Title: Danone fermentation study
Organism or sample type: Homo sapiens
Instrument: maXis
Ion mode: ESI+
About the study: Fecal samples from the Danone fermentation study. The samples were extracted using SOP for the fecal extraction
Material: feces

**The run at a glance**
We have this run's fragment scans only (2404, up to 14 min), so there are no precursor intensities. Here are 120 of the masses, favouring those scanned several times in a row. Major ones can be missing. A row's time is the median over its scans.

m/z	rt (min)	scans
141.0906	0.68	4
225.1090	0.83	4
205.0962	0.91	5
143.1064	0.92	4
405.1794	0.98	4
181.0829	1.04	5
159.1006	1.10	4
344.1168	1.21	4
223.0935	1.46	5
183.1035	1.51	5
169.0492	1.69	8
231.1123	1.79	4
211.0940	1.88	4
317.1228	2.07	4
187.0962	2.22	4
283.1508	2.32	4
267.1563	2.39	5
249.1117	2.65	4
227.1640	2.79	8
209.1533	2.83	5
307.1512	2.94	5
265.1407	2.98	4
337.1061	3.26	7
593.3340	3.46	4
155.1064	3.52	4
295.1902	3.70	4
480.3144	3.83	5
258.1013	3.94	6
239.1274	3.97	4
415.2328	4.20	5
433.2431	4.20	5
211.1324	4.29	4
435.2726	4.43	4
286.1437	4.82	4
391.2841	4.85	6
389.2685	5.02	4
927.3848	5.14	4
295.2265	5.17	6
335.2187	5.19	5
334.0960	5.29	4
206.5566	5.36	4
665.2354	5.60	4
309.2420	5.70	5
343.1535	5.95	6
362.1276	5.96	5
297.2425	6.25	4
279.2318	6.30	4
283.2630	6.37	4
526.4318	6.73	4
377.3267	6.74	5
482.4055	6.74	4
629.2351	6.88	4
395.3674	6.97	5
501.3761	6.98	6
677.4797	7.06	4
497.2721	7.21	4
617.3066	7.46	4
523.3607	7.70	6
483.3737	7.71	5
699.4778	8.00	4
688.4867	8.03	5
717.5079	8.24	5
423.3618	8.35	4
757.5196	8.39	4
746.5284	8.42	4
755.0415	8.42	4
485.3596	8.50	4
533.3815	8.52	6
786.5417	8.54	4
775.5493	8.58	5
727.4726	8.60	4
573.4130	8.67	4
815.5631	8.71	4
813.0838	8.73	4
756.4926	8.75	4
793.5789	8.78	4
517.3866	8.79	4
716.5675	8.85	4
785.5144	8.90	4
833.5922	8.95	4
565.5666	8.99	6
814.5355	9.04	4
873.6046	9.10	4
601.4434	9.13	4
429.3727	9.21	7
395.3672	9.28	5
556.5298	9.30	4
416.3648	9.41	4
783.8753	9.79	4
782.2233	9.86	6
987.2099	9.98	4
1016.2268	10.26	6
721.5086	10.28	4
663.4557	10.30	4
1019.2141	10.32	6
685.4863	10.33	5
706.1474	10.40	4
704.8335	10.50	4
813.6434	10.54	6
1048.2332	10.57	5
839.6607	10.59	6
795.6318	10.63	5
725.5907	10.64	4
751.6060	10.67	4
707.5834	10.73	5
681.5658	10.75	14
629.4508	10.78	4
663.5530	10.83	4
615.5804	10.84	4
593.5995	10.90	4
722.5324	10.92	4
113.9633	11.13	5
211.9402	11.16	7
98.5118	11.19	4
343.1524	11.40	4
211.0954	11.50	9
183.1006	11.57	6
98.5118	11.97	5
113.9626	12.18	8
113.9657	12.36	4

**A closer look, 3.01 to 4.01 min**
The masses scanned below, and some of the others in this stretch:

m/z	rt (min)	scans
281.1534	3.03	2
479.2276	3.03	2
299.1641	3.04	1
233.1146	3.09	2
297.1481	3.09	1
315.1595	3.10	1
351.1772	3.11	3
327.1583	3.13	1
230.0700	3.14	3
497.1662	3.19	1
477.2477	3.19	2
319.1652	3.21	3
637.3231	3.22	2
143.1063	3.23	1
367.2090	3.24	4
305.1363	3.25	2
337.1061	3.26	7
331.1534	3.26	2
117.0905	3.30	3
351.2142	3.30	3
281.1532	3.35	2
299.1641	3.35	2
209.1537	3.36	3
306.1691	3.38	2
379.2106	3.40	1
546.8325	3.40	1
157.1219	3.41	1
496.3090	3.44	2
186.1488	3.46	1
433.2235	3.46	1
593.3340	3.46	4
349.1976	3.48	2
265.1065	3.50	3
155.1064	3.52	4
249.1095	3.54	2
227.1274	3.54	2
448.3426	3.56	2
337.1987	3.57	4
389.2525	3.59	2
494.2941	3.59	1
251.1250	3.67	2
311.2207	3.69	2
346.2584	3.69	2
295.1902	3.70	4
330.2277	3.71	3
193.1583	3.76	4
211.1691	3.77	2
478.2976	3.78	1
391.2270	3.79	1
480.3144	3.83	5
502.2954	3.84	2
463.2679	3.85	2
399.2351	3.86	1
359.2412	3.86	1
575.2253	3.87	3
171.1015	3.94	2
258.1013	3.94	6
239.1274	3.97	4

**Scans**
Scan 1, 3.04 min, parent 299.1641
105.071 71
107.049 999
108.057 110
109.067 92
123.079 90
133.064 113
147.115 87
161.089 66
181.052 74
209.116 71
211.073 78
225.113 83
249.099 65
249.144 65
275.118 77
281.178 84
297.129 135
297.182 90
The ion is C19H23O3+.
Assigned peaks: 107.049: C7H7O+; 108.057: C7H8O+•; 133.064: C9H9O+; 147.115: C11H15+; 209.116: C12H17O3+ loss of C7H6

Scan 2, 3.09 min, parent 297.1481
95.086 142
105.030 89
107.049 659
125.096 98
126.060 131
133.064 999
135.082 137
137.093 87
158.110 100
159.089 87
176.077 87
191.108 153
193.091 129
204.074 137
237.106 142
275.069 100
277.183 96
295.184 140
The ion is C19H21O3+.
Assigned peaks: 95.086: C7H11+; 107.049: C7H7O+; 125.096: C8H13O+; 133.064: C9H9O+
Possible structures for C19H20O3 [M+H]+ (probability): Platyphyllenone, O=C(C=CCCc1ccc(O)cc1)CCc1ccc(O)cc1, p=0.14; 1,7-bis(4-hydroxyphenyl)-6-hepten-3-one, O=C(CCC=Cc1ccc(O)cc1)CCc1ccc(O)cc1, p=0.03; other, p=0.83

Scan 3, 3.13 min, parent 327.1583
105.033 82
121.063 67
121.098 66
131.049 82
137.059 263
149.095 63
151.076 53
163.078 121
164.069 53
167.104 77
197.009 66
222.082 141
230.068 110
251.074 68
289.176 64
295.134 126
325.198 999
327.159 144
Tentative composition C20H23O4+. Some main peaks are unassigned, so the spectrum may be mixed.

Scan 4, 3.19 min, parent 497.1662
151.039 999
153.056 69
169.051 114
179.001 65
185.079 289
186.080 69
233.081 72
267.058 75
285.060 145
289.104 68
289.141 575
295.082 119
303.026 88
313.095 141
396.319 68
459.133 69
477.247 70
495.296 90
Likely formula C23H28O12 ([M+H]+, ion C23H29O12+).
Assigned peaks: 151.039: C8H7O3+; 233.081: C13H13O4+; 285.060: C12H13O8+; 289.141: C17H21O4+; 295.082: C14H15O7+
Possible structures for C23H28O12 [M+H]+ (probability): COc1cc(C(=O)OCC2OC(Oc3cc(OC)c(OC)c(OC)c3)C(O)C(O)C2O)ccc1O, p=0.45; other, p=0.55

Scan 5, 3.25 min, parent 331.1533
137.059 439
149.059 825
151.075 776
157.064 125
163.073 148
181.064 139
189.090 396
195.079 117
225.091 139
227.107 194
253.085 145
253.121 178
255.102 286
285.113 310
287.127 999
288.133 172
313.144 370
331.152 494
The ion is C19H23O5+.
Assigned peaks: 137.059: C8H9O2+; 149.059: C9H9O2+; 151.075: C9H11O2+; 157.064: C11H9O+; 181.064: C13H9O+; 189.090: C12H13O2+; 225.091: C15H13O2+; 227.107: C15H15O2+; 253.085: C16H13O3+; 253.121: C17H17O2+ loss of C2H6O3; 255.102: C16H15O3+ loss of C3H8O2; 285.113: C17H17O4+ loss of C2H6O; 287.127: C17H19O4+ loss of C2H4O; 288.133: C17H20O4+•; 313.144: C19H21O4+ loss of H2O; 331.152: C19H23O5+ precursor

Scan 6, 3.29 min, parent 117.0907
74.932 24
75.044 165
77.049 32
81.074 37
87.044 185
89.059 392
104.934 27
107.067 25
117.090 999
Likely formula C6H12O2 ([M+H]+, ion C6H13O2+). Likely class: Fatty Acyls.
Assigned peaks: 75.044: C3H7O2+ loss of C3H6; 87.044: C4H7O2+ loss of C2H6; 89.059: C4H9O2+ loss of C2H4; 117.090: C6H13O2+ precursor
Possible structures for C6H12O2 [M+H]+ (probability): hexanoate, CCCCCC(=O)O, p=0.37; 4-Methylvaleric acid, CC(C)CCC(=O)O, p=0.07; 2-Methylvaleric Acid, CCCC(C)C(=O)O, p=0.04; 2,2-dimethylbutyric acid, CCC(C)(C)C(=O)O, p=0.03; 2-ethylbutyric acid, CCC(CC)C(=O)O, p=0.03; other, p=0.46

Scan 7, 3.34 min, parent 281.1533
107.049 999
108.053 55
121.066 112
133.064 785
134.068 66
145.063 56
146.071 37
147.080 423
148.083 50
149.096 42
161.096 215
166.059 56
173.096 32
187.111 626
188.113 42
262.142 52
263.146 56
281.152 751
The ion is C19H21O2+.
Assigned peaks: 107.049: C7H7O+; 133.064: C9H9O+; 147.080: C10H11O+; 149.096: C10H13O+; 161.096: C11H13O+; 187.111: C13H15O+ loss of C6H6O; 281.152: C19H21O2+ precursor

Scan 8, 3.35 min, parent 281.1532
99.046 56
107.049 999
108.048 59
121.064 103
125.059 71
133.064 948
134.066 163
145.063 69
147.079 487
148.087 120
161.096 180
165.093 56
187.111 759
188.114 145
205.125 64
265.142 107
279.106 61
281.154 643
The ion is C19H21O2+.
Assigned peaks: 107.049: C7H7O+; 121.064: C8H9O+; 125.059: C7H9O2+; 133.064: C9H9O+; 147.079: C10H11O+; 148.087: C10H12O+•; 161.096: C11H13O+; 187.111: C13H15O+ loss of C6H6O; 281.154: C19H21O2+ precursor

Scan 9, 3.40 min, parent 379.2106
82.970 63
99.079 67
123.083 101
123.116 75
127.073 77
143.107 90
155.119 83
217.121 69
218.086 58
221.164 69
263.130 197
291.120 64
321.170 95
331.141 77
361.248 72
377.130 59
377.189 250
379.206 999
Low-mass fragments fit 143.107 C8H15O2+, 123.116 C9H15+.

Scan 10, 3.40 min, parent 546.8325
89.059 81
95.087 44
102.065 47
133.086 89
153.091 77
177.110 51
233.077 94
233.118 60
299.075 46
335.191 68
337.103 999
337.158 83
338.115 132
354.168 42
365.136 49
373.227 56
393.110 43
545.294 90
Low-mass fragments fit 153.091 C9H13O2+, 133.086 C6H13O3+, 89.059 C4H9O2+.

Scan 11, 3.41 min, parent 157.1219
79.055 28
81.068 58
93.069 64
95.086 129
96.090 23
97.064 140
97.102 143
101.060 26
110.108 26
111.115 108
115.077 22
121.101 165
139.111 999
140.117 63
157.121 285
Likely formula C9H16O2 ([M+H]+, ion C9H17O2+). Likely class: Lactones.
Assigned peaks: 93.069: C7H9+; 95.086: C7H11+ loss of C2H6O2; 97.064: C6H9O+ loss of C3H8O; 97.102: C7H13+ loss of C2H4O2; 121.101: C9H13+ loss of 2 H2O; 139.111: C9H15O+ loss of H2O; 157.121: C9H17O2+ precursor
Possible structures for C9H16O2 [M+H]+ (probability): Delta-nonalactone, CCCCC1CCCC(=O)O1, p=0.25; -Nonanolactone, CCCCCC1CCC(=O)O1, p=0.07; 3-Methyl-4-octanolide, CCCCC1OC(=O)CC1C, p=0.06; other, p=0.62

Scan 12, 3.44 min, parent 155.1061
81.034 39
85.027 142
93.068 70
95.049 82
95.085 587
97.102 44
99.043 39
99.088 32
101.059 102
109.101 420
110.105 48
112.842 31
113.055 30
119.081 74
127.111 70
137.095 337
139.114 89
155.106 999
The ion is C9H15O2+.
Assigned peaks: 81.034: C5H5O+ loss of C4H10O; 85.027: C4H5O2+ loss of C5H10; 95.049: C6H7O+ loss of C3H8O; 95.085: C7H11+ loss of C2H4O2; 99.043: C5H7O2+ loss of C4H8; 101.059: C5H9O2+ loss of C4H6; 109.101: C8H13+ loss of CH2O2; 127.111: C8H15O+ loss of CO; 137.095: C9H13O+ loss of H2O; 155.106: C9H15O2+ precursor

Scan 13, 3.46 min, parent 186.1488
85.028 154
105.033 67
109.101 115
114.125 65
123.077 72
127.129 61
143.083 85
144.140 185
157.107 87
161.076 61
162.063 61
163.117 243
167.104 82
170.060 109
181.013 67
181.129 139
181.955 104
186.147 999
Low-mass fragments fit 109.101 C8H13+, 85.028 C4H5O2+.

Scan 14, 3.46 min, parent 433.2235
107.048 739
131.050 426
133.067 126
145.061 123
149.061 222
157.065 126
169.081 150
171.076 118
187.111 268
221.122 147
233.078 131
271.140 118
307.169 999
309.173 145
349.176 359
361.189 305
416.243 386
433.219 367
Tentative composition C24H33O7+. A better scan would help confirm this.

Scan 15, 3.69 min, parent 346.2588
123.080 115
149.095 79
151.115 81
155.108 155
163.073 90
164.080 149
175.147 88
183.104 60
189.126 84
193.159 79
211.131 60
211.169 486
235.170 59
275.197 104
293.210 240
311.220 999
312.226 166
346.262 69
Likely formula C18H32O5 ([M+NH4]+, ion C18H36NO5+).
Assigned peaks: 123.080: C8H11O+; 149.095: C10H13O+; 175.147: C13H19+; 189.126: C13H17O+; 211.169: C13H23O2+; 235.170: C15H23O2+; 293.210: C18H29O3+ loss of 2 H2O + NH3; 311.220: C18H31O4+ loss of H2O + NH3; 346.262: C18H36NO5+ precursor

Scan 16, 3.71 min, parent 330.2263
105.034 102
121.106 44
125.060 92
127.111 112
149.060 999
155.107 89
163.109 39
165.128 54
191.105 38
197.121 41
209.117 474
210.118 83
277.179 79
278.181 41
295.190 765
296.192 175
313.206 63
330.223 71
Likely formula C17H28O5 ([M+NH4]+, ion C17H32NO5+).
Assigned peaks: 125.060: C7H9O2+; 127.111: C8H15O+; 149.060: C9H9O2+; 155.107: C9H15O2+; 165.128: C11H17O+; 277.179: C17H25O3+ loss of 2 H2O + NH3; 295.190: C17H27O4+ loss of H2O + NH3

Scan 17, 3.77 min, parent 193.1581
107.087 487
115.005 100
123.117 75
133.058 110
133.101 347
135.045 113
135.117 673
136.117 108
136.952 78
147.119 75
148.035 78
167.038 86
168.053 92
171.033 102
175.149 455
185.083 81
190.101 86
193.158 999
The ion is C13H21O+.

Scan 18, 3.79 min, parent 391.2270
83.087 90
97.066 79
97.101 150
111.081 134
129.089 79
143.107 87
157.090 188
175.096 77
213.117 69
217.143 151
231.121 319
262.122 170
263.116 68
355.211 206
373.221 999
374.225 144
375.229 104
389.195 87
Tentative composition C20H33F2O5+. A better scan would help confirm this.

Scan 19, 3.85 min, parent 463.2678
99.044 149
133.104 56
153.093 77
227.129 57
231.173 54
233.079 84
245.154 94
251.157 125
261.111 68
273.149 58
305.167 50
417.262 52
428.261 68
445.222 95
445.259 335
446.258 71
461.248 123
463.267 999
Tentative composition C26H39O7+.

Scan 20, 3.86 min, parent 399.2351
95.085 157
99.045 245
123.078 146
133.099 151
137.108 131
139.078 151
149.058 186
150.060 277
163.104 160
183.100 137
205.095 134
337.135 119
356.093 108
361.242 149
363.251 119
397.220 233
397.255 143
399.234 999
Tentative composition C19H36NaO7+. This ion alone may not settle the call.

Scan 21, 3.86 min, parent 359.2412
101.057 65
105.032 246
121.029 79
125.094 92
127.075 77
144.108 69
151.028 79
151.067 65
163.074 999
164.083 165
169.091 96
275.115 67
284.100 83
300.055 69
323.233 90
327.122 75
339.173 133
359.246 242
Low-mass fragments fit 127.075 C7H11O2+.

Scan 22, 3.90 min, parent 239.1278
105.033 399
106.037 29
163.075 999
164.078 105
Likely formula C13H18O4 ([M+H]+, ion C13H19O4+). Likely class: Benzene and substituted derivatives.
Assigned peaks: 105.033: C7H5O+; 163.075: C10H11O2+ loss of C3H8O2

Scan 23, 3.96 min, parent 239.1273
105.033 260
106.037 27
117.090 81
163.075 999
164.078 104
Likely formula C13H18O4 ([M+H]+, ion C13H19O4+). Likely class: Benzene and substituted derivatives.
Assigned peaks: 105.033: C7H5O+; 117.090: C6H13O2+; 163.075: C10H11O2+ loss of C3H8O2

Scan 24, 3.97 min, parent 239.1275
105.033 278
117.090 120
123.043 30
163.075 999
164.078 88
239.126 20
Likely formula C13H18O4 ([M+H]+, ion C13H19O4+). Likely class: Benzene and substituted derivatives.
Assigned peaks: 105.033: C7H5O+; 117.090: C6H13O2+; 163.075: C10H11O2+ loss of C3H8O2; 239.126: C13H19O4+ precursor

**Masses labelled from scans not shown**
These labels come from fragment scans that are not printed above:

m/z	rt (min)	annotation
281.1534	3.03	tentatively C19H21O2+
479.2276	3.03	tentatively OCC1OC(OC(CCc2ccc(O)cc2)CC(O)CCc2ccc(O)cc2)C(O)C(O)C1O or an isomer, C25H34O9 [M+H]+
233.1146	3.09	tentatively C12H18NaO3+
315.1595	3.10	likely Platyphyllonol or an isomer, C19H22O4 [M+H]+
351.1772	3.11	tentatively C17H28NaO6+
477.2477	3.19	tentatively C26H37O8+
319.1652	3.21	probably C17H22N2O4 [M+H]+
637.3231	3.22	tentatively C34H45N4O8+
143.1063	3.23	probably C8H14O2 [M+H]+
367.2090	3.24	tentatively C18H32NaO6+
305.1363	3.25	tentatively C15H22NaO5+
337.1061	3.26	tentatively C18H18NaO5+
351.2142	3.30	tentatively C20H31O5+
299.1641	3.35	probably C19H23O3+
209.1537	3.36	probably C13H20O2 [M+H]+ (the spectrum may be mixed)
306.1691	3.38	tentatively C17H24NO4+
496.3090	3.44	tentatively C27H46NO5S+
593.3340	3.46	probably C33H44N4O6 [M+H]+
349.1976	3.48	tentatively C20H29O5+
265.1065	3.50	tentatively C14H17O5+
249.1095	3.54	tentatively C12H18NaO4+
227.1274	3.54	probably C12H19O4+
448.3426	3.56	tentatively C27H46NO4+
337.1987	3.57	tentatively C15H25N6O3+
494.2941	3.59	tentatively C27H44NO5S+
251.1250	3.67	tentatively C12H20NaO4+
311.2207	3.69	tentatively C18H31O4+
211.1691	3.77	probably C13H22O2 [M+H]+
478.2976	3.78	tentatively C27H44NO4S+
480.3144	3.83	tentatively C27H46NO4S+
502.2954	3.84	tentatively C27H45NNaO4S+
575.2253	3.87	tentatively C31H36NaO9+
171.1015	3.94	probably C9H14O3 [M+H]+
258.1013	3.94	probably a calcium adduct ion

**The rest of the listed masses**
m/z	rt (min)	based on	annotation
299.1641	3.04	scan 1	C19H23O3+
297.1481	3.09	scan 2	C19H21O3+
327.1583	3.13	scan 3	tentatively C20H23O4+ (the spectrum may be mixed)
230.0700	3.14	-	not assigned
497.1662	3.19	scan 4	probably C23H28O12 [M+H]+
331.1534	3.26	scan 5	C19H23O5+
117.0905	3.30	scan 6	probably C6H12O2 [M+H]+
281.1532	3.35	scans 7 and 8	C19H21O2+
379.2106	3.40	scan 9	not assigned
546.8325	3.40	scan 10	not assigned
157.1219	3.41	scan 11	probably C9H16O2 [M+H]+
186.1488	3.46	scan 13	not assigned
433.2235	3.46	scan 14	tentatively C24H33O7+
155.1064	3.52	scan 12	C9H15O2+
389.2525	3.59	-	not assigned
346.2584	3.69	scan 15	probably C18H32O5 [M+NH4]+
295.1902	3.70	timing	probably [M+H-H2O]+ of the molecule that gives 330.2277 (C17H28O5)
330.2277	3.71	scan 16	probably C17H28O5 [M+NH4]+
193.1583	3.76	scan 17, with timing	probably [M+H-H2O]+ of the molecule that gives 211.1691 (C13H22O2)
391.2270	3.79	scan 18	tentatively C20H33F2O5+
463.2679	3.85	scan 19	tentatively C26H39O7+
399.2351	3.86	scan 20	tentatively C19H36NaO7+
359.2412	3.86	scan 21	not assigned
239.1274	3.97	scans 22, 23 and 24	probably C13H18O4 [M+H]+

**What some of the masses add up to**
- At 3.71 min, 2 masses probably come from one molecule, C17H28O5: 330.2277 [M+NH4]+ and 295.1902 [M+H-H2O]+.
- At 3.77 min, 2 masses probably come from one molecule, C13H22O2: 211.1691 [M+H]+ and 193.1583 [M+H-H2O]+.